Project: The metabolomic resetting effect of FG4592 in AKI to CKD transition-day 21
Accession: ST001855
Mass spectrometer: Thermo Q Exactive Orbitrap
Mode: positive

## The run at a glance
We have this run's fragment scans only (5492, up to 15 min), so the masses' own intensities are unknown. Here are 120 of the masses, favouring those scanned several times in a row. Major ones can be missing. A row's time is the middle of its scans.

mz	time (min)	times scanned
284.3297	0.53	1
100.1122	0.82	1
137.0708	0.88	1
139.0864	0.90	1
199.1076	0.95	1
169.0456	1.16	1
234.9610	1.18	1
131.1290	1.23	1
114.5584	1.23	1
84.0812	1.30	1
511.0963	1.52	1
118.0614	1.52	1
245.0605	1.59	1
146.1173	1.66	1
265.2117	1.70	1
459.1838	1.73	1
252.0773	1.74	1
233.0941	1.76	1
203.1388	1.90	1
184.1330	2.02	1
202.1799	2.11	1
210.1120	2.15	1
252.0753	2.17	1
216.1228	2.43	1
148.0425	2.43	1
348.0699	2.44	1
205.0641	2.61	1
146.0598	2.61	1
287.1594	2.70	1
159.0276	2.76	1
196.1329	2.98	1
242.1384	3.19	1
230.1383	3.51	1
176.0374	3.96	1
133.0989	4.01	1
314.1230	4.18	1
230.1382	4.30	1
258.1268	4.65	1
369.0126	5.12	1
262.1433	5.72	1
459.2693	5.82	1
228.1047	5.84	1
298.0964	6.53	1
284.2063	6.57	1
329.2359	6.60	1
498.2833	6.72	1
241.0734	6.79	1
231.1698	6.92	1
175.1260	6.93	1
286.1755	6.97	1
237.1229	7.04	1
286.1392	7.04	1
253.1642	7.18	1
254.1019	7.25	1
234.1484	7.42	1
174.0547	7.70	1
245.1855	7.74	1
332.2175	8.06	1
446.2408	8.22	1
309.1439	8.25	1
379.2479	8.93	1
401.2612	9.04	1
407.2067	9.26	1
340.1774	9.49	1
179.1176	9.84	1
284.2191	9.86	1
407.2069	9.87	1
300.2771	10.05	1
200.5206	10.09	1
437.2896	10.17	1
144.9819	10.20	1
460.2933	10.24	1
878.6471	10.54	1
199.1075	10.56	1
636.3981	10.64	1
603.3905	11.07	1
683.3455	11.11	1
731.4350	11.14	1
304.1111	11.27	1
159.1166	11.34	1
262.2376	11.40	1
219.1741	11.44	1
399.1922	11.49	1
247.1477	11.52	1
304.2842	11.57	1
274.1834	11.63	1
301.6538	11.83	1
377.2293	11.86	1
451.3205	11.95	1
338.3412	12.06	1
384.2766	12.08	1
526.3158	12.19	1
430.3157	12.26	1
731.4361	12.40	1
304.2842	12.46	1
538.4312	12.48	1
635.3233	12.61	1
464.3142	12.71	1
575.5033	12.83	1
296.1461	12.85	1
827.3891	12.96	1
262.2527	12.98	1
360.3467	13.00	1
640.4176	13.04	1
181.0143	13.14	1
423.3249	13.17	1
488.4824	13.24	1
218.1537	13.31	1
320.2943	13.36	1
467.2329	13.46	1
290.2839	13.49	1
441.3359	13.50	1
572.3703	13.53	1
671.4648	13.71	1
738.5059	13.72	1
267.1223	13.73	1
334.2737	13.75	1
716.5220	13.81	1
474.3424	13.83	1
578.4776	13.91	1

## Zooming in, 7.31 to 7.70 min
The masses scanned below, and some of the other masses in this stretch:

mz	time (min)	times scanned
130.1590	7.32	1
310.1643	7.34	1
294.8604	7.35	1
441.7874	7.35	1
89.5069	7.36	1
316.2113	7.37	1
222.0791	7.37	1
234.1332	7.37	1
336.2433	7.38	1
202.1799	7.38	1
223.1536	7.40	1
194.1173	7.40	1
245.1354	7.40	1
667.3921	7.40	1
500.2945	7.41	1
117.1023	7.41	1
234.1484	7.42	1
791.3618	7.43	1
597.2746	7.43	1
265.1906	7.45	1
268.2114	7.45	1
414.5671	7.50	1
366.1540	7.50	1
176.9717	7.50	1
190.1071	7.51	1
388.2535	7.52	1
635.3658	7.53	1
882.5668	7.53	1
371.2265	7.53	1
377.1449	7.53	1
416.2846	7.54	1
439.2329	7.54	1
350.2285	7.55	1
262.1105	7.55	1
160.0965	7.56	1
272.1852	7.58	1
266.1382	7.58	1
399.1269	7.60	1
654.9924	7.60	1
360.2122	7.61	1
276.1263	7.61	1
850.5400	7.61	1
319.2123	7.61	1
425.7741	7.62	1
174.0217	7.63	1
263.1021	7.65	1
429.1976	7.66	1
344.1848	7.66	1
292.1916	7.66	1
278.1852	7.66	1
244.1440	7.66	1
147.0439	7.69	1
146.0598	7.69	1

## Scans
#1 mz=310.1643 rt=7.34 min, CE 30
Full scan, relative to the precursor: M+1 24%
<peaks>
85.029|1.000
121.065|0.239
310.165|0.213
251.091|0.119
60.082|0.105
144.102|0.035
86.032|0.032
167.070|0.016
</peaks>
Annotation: Composition C16H24NO5+; not identified further.
Peak formulas, by exact mass: 310.165 precursor; 251.091 C13H15O5+ (C3H9N lost); 121.065 C8H9O+ (C8H15NO4 lost); 85.029 C4H5O2+; 60.082 C3H10N+

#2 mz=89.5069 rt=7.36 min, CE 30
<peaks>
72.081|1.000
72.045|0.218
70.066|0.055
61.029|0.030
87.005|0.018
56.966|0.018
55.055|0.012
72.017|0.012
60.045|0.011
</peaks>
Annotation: Unknown. The spectrum may be mixed.

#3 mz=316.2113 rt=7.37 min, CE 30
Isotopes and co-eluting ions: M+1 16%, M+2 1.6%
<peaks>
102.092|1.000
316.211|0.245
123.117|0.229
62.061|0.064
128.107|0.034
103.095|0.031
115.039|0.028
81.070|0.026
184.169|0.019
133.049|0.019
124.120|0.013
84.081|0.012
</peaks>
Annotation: Composition C16H30NO5+; not identified further. Class: Fatty Acyls.
Peak formulas, by exact mass: 316.211 precursor; 123.117 C9H15+ (C7H15NO5 lost); 102.092 C5H12NO+; 62.061 C2H8NO+

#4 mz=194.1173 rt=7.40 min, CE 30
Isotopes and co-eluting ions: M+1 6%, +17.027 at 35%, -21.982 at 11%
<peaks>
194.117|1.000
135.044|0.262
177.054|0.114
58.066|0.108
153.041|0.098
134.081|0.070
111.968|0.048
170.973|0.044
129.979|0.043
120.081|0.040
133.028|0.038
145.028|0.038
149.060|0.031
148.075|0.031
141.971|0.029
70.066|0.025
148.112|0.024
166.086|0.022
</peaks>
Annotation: Composition C11H16NO2+; not identified further.

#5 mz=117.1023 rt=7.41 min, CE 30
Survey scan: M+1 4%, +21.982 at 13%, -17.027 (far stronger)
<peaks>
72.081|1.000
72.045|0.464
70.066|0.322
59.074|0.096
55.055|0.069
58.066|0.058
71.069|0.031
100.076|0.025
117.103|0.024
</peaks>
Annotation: Composition C5H13N2O+; not identified further.
Peak formulas, by exact mass: 117.103 precursor; 72.081 C4H10N+ (CH3NO lost); 72.045 C3H6NO+ (C2H7N lost); 70.066 C4H8N+ (CH5NO lost); 58.066 C3H8N+ (C2H5NO lost); 55.055 C4H7+ (CH6N2O lost)

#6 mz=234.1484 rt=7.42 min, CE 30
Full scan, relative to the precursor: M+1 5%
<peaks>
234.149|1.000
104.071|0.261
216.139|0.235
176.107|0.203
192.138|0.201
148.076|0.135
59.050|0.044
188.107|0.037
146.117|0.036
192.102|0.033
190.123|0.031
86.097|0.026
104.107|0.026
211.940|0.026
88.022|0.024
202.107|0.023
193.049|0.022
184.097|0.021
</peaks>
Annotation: Composition C14H20NO2+; not identified further.
Peak formulas, by exact mass: 234.149 precursor; 216.139 C14H18NO+ (H2O lost); 192.138 C12H18NO+ (C2H2O lost); 192.102 C11H14NO2+ (C3H6 lost); 190.123 C12H16NO+ (C2H4O lost); 188.107 C12H14NO+ (C2H6O lost); 176.107 C11H14NO+ (C3H6O lost); 148.076 C9H10NO+ (C5H10O lost); 146.117 C7H16NO2+ (C7H4 lost); 104.107 C5H14NO+ (C9H6O lost); 104.071 C4H10NO2+ (C10H10 lost); 86.097 C5H12N+ (C9H8O2 lost); 59.050 C3H7O+ (C11H13NO lost)

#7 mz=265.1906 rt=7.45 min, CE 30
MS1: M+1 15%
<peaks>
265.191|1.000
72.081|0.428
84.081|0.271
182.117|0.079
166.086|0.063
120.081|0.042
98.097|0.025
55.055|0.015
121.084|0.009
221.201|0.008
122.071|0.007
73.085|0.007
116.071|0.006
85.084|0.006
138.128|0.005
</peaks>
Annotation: Composition C15H25N2O2+; not identified further.
Peak formulas, by exact mass: 265.191 precursor; 182.117 C10H16NO2+ (C5H9N lost); 166.086 C9H12NO2+ (C6H13N lost); 120.081 C8H10N+ (C7H15NO2 lost); 98.097 C6H12N+ (C9H13NO2 lost); 84.081 C5H10N+ (C10H15NO2 lost); 72.081 C4H10N+ (C11H15NO2 lost)

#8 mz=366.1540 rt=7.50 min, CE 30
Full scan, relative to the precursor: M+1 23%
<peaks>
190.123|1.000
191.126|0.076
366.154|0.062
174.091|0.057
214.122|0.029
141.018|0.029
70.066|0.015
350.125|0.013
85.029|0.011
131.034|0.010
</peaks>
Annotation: Ion C18H24NO7+, likely [M+H]+ of C18H23NO7; structure open.
Peak formulas, by exact mass: 366.154 precursor; 190.123 C12H16NO+ (C6H8O6 lost); 174.091 C11H12NO+ (C7H12O6 lost)

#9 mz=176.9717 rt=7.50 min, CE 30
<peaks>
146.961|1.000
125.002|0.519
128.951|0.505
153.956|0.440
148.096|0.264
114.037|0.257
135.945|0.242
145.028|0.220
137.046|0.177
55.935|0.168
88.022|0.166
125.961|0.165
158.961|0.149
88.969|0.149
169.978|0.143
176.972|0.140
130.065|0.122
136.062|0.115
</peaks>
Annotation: Likely inorganic or metal-containing ion. The spectrum may be mixed.

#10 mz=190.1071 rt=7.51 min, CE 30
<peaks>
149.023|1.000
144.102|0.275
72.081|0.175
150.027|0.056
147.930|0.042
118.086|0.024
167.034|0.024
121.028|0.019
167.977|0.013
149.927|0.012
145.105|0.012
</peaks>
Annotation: Composition C8H16NO4+; not identified further. Much of the strong signal is not assigned to this ion. The spectrum may be mixed.

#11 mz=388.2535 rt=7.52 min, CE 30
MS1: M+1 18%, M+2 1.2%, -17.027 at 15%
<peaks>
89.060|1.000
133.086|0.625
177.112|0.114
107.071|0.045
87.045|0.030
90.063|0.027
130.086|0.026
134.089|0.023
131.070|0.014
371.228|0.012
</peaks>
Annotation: C16H34O9, seen as [M+NH4]+; assigned to Octaethylene glycol, OCCOCCOCCOCCOCCOCCOCCOCCO.
Peak formulas, by exact mass: 177.112 C8H17O4+ (*CCOCCOCCOCCO); 133.086 C6H13O3+ (*CCOCCOCCO); 107.071 C4H11O3+ (*OCCOCCO); 89.060 C4H9O2+ (*CCOCCO)
Ranked candidates for C16H34O9 [M+NH4]+: Octaethylene glycol, OCCOCCOCCOCCOCCOCCOCCOCCO 91%; other 9%

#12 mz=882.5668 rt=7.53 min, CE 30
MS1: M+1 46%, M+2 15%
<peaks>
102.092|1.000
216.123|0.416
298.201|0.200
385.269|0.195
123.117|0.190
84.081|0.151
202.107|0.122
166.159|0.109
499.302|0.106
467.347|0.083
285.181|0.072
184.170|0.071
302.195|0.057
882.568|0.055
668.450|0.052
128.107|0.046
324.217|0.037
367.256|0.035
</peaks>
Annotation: Low-mass fragments fit 166.159 C11H20N+, 123.117 C9H15+, 102.092 C5H12NO+, 84.081 C5H10N+. Possible markers: 84.081 (lysine or pipecolate immonium).

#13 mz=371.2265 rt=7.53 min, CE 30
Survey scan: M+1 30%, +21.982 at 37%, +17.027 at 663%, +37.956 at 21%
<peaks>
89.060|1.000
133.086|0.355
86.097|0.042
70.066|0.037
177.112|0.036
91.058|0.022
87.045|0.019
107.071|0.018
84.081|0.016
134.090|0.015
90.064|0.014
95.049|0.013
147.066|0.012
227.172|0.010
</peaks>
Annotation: Appears at about the same time as scan 11, and the two masses fit one molecule, C16H34O9, as [M+NH4]+ there and [M+H]+ here. C16H34O9, seen as [M+H]+; assigned to Octaethylene glycol, OCCOCCOCCOCCOCCOCCOCCOCCO.
Peak formulas, by exact mass: 133.086 C6H13O3+ (*CCOCCOCCO); 89.060 C4H9O2+ (*CCOCCO)
Ranked candidates for C16H34O9 [M+H]+: Octaethylene glycol, OCCOCCOCCOCCOCCOCCOCCOCCO 91%; other 9%

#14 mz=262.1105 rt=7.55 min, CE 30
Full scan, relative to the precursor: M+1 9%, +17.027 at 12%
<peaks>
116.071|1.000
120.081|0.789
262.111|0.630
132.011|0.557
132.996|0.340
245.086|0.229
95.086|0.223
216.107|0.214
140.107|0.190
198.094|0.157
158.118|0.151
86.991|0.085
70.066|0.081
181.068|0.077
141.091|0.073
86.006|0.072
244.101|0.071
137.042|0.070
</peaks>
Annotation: Ion C11H20NO4S+, likely [M+H]+ of C11H19NO4S; structure open.
Peak formulas, by exact mass: 262.111 precursor; 245.086 C11H17O4S+ (NH3 lost); 244.101 C11H18NO3S+ (H2O lost); 216.107 C10H18NO2S+ (CH2O2 lost); 181.068 C10H13OS+; 158.118 C8H16NO2+ (C3H4O2S lost); 141.091 C8H13O2+ (C3H7NO2S lost); 140.107 C8H14NO+ (C3H6O3S lost); 137.042 C8H9S+; 132.996 C4H5O3S+ (C7H15NO lost); 132.011 C4H6NO2S+ (C7H14O2 lost); 120.081 C8H10N+; 116.071 C5H10NO2+ (C6H10O2S lost); 95.086 C7H11+ (C4H9NO4S lost); 86.991 C3H3OS+ (C8H17NO3 lost); 86.006 C3H4NS+ (C8H16O4 lost); 70.066 C4H8N+ (C7H12O4S lost)
Ranked candidates for C11H19NO4S [M+H]+: O=C(O)CCCCCCC1NC(C(=O)O)CS1 (in silico) 15%; other 85%

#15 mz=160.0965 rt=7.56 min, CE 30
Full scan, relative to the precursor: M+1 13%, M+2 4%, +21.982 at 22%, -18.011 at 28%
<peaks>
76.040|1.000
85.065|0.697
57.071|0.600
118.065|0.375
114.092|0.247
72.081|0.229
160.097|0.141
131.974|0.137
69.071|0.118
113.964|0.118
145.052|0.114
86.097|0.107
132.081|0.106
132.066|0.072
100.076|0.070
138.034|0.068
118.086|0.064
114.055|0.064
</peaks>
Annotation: Ion C7H14NO3+, likely [M+H]+ of C7H13NO3; structure open.
Peak formulas, by exact mass: 160.097 precursor; 132.066 C5H10NO3+ (C2H4 lost); 118.086 C5H12NO2+ (C2H2O lost); 114.092 C6H12NO+ (CH2O2 lost); 114.055 C5H8NO2+ (C2H6O lost); 100.076 C5H10NO+ (C2H4O2 lost); 86.097 C5H12N+ (C2H2O3 lost); 85.065 C5H9O+ (C2H5NO2 lost); 76.040 C2H6NO2+ (C5H8O lost); 72.081 C4H10N+ (C3H4O3 lost); 69.071 C5H9+ (C2H5NO3 lost); 57.071 C4H9+ (C3H5NO3 lost)
Ranked candidates for C7H13NO3 [M+H]+: Gly-C5:0, CCCCC(=O)NCC(=O)O 29%; Isovalerylglycine, CC(C)CC(=O)NCC(=O)O 15%; 2-methylbutyrylglycine, CCC(C)C(=O)NCC(=O)O 5%; other 51%

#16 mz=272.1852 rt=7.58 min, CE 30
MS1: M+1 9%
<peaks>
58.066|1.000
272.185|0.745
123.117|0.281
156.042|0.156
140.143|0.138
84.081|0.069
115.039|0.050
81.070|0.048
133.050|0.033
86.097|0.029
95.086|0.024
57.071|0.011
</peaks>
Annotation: Ion C14H26NO4+, likely [M+H]+ of C14H25NO4; structure open. Class: Fatty Acyls.
Peak formulas, by exact mass: 272.185 precursor; 156.042 C7H8O4+•; 140.143 C9H18N+ (C5H8O4 lost); 123.117 C9H15+ (C5H11NO4 lost); 115.039 C5H7O3+ (C9H19NO lost); 84.081 C5H10N+ (C9H16O4 lost); 81.070 C6H9+ (C8H17NO4 lost); 58.066 C3H8N+
Ranked candidates for C14H25NO4 [M+H]+: COC(=O)CCC(=O)OC1CC(C)(C)NC(C)(C)C1 25%; CC1(C)CC(OC(=O)CCCC(=O)O)CC(C)(C)N1 23%; CC(CC(=O)OC1CC(C)(C)NC(C)(C)C1)C(=O)O 4%; other 48%

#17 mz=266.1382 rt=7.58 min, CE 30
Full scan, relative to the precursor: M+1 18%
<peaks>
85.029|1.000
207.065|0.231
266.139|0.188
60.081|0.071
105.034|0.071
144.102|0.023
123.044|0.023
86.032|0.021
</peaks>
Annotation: Putatively Benzoyl-carnitine (C14H20NO4, [M]+): C[N+](C)(C)CC(CC(=O)O)OC(=O)c1ccccc1.
Peak formulas, by exact mass: 266.139 precursor; 207.065 C11H11O4+ (*CC(CC(=O)O)OC(=O)c1ccccc1); 144.102 C7H14NO2+ (C7H6O2 lost); 123.044 C7H7O2+ (*OC(=O)c1ccccc1); 105.034 C7H5O+ benzoyl; 85.029 C4H5O2+ acylcarnitine marker; 60.081 C3H10N+ protonated trimethylamine

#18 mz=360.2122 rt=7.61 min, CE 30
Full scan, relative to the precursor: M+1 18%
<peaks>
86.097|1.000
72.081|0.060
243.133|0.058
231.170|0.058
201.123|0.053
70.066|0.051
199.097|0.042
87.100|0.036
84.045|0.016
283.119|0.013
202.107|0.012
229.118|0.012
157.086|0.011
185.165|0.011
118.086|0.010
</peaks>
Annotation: [M+H]+ of C16H29N3O6; a weak lead is Glu-Val-Ile, CCC(C)C(NC(=O)C(NC(=O)C(N)CCC(=O)O)C(C)C)C(=O)O or something close to it.
Peak formulas, by exact mass: 231.170 C11H23N2O3+ (C5H7NO3 lost); 201.123 C9H17N2O3+ (C7H13NO3 lost); 199.097 C10H15O4+ (C6H15N3O2 lost); 86.097 C5H12N+; 72.081 C4H10N+; 70.066 C4H8N+

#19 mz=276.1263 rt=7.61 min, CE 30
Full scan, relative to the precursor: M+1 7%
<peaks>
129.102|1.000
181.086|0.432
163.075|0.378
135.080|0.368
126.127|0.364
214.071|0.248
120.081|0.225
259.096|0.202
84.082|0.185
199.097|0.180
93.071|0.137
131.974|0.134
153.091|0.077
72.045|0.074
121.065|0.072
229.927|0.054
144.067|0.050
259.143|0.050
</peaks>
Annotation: Composition C12H22NO4S+; not identified further. A better scan would help confirm this.

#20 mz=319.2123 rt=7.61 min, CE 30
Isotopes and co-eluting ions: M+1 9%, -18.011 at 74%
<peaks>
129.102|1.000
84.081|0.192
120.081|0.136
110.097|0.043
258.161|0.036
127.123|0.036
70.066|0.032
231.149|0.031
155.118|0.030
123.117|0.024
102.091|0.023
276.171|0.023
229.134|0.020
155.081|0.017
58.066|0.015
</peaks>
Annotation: Tentative formulas, best first: C17H27N4O2+ 0.88. Top candidate: [M+H]+ of C17H26N4O2. Assuming C17H27N4O2+: assigned product ions: 129.102 C6H13N2O+, 120.081 C8H10N+, 110.097 C7H12N+, 84.081 C5H10N+.

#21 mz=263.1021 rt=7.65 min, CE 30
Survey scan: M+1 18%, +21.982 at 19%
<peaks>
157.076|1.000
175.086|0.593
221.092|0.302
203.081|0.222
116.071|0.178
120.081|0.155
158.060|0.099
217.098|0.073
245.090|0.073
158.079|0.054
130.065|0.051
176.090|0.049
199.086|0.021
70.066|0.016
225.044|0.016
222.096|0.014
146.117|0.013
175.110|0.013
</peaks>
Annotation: Ion C13H15N2O4+, likely [M+H]+ of C13H14N2O4; structure open.
Peak formulas, by exact mass: 221.092 C11H13N2O3+ (C2H2O lost); 217.098 C12H13N2O2+ (CH2O2 lost); 203.081 C11H11N2O2+ (C2H4O2 lost); 175.086 C10H11N2O+ (C3H4O3 lost); 158.060 C10H8NO+ (C3H7NO3 lost); 157.076 C10H9N2+ (C3H6O4 lost); 130.065 C9H8N+ (C4H7NO4 lost); 120.081 C8H10N+ (C5H5NO4 lost); 116.071 C5H10NO2+ (C8H5NO2 lost)
Ranked candidates for C13H14N2O4 [M+H]+: CC(=O)N1C(C(=O)O)CC2(O)c3ccccc3NC12 40%; 2-acetamido-3-(2-oxo-1,3-dihydroindol-3-yl)propanoic acid, CC(=O)NC(CC1C(=O)Nc2ccccc21)C(=O)O 16%; other 44%

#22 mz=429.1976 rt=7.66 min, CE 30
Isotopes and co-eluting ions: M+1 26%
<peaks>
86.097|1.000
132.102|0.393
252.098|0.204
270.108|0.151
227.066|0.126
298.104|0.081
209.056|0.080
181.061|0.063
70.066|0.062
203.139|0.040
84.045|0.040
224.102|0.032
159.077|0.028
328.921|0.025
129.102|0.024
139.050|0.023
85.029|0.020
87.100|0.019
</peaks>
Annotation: Tentative composition C18H29N4O8+.
Peak formulas, by exact mass: 298.104 C12H16N3O6+ (C6H13NO2 lost); 270.108 C11H16N3O5+ (C7H13NO3 lost); 252.098 C11H14N3O4+ (C7H15NO4 lost); 227.066 C9H11N2O5+; 209.056 C9H9N2O4+; 203.139 C9H19N2O3+; 181.061 C8H9N2O3+; 132.102 C6H14NO2+; 86.097 C5H12N+; 70.066 C4H8N+

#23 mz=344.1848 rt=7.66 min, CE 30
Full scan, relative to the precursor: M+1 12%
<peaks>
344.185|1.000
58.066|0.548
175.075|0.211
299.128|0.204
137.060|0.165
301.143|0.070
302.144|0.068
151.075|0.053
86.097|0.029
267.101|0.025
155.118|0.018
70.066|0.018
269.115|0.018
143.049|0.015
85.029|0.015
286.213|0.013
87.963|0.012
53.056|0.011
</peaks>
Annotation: Tembetarine, COc1ccc(CC2c3cc(O)c(OC)cc3CC[N+]2(C)C)cc1O or a close isomer (C20H26NO4, [M]+). Class: Isoquinolines and derivatives.
Peak formulas, by exact mass: 344.185 precursor; 299.128 C18H19O4+ (C2H7N lost); 175.075 C11H11O2+ (C9H15NO2 lost); 151.075 C9H11O2+ (C11H15NO2 lost); 137.060 C8H9O2+; 86.097 C5H12N+; 58.066 C3H8N+
Ranked candidates for C20H26NO4 [M]+: Tembetarine, COc1ccc(CC2c3cc(O)c(OC)cc3CC[N+]2(C)C)cc1O 9%; COc1cc(CC2c3cc(O)c(OC)cc3CC[N+]2(C)C)ccc1O 9%; COc1ccc(CC2c3cc(OC)c(O)cc3CC[N+]2(C)C)cc1O 3%; other 79%

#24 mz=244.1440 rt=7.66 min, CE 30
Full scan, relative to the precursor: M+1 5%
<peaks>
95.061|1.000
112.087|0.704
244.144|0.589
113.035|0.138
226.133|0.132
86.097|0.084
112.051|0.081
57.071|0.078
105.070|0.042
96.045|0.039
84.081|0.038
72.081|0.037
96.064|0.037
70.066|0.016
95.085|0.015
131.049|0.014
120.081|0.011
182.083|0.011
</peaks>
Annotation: Ion C14H18N3O+, likely [M+H]+ of C14H17N3O; structure open.
Peak formulas, by exact mass: 244.144 precursor; 112.087 C5H10N3+ (C9H8O lost); 112.051 C4H6N3O+ (C10H12 lost); 105.070 C8H9+ (C6H9N3O lost); 95.061 C5H7N2+ (C9H11NO lost); 86.097 C5H12N+ (C9H6N2O lost); 57.071 C4H9+ (C10H9N3O lost)

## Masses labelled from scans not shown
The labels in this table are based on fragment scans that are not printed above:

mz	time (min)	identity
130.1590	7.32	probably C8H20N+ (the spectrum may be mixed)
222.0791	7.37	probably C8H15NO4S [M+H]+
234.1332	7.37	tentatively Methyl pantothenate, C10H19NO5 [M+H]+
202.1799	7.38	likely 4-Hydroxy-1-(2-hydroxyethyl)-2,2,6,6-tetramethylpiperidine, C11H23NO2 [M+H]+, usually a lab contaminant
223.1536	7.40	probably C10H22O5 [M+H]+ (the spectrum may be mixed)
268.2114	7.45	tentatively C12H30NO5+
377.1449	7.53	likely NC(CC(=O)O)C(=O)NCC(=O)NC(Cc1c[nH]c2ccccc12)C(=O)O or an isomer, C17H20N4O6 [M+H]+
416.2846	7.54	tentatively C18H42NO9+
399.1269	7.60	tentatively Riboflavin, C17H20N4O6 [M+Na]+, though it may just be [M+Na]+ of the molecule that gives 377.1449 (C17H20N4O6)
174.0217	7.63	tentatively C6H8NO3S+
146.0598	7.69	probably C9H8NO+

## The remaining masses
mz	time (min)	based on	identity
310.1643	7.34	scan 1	C16H24NO5+
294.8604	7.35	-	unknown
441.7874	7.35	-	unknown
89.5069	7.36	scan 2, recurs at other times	unknown (perhaps background, or a peak's tail)
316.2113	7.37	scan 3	C16H30NO5+
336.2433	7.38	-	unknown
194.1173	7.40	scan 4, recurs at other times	probably C11H16NO2+ (perhaps background, or a peak's tail)
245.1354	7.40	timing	probably [M+Na]+ of the molecule that gives 223.1536 (C10H22O5)
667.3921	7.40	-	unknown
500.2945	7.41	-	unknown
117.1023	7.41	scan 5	C5H13N2O+
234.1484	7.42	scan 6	C14H20NO2+
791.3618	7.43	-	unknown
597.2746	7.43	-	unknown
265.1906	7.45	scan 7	C15H25N2O2+
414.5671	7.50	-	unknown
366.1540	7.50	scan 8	probably C18H23NO7 [M+H]+
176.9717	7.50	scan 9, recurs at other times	probably an inorganic or metal-containing ion (perhaps background, or a peak's tail)
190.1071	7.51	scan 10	probably C8H16NO4+ (the spectrum may be mixed)
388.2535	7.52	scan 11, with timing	probably [M+NH4]+ of the molecule that gives 371.2265 (Octaethylene glycol), usually a lab contaminant
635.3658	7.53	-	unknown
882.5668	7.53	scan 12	unknown
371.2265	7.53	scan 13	Octaethylene glycol, C16H34O9 [M+H]+, usually a lab contaminant
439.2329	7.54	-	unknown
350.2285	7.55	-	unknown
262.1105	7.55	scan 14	probably C11H19NO4S [M+H]+
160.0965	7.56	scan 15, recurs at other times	probably C7H13NO3 [M+H]+ (perhaps background, or a peak's tail)
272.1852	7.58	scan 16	probably C14H25NO4 [M+H]+
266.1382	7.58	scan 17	putatively Benzoyl-carnitine, C14H20NO4 [M]+
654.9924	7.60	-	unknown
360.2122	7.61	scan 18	tentatively Glu-Val-Ile or an isomer, C16H29N3O6 [M+H]+
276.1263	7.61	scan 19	probably C12H22NO4S+
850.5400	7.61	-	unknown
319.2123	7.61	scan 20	unknown
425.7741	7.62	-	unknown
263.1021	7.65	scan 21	probably C13H14N2O4 [M+H]+
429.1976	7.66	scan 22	tentatively C18H29N4O8+
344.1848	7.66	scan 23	Tembetarine or an isomer, C20H26NO4 [M]+
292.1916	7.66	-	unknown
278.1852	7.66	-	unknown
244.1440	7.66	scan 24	probably C14H17N3O [M+H]+
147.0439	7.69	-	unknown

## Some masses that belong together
- At 7.40 min, 2 masses probably come from one molecule, C10H22O5: 223.1536 [M+H]+ and 245.1354 [M+Na]+.
- At 7.53 min, 2 masses probably come from one molecule, Octaethylene glycol (C16H34O9), usually a lab contaminant: 371.2265 [M+H]+ and 388.2535 [M+NH4]+.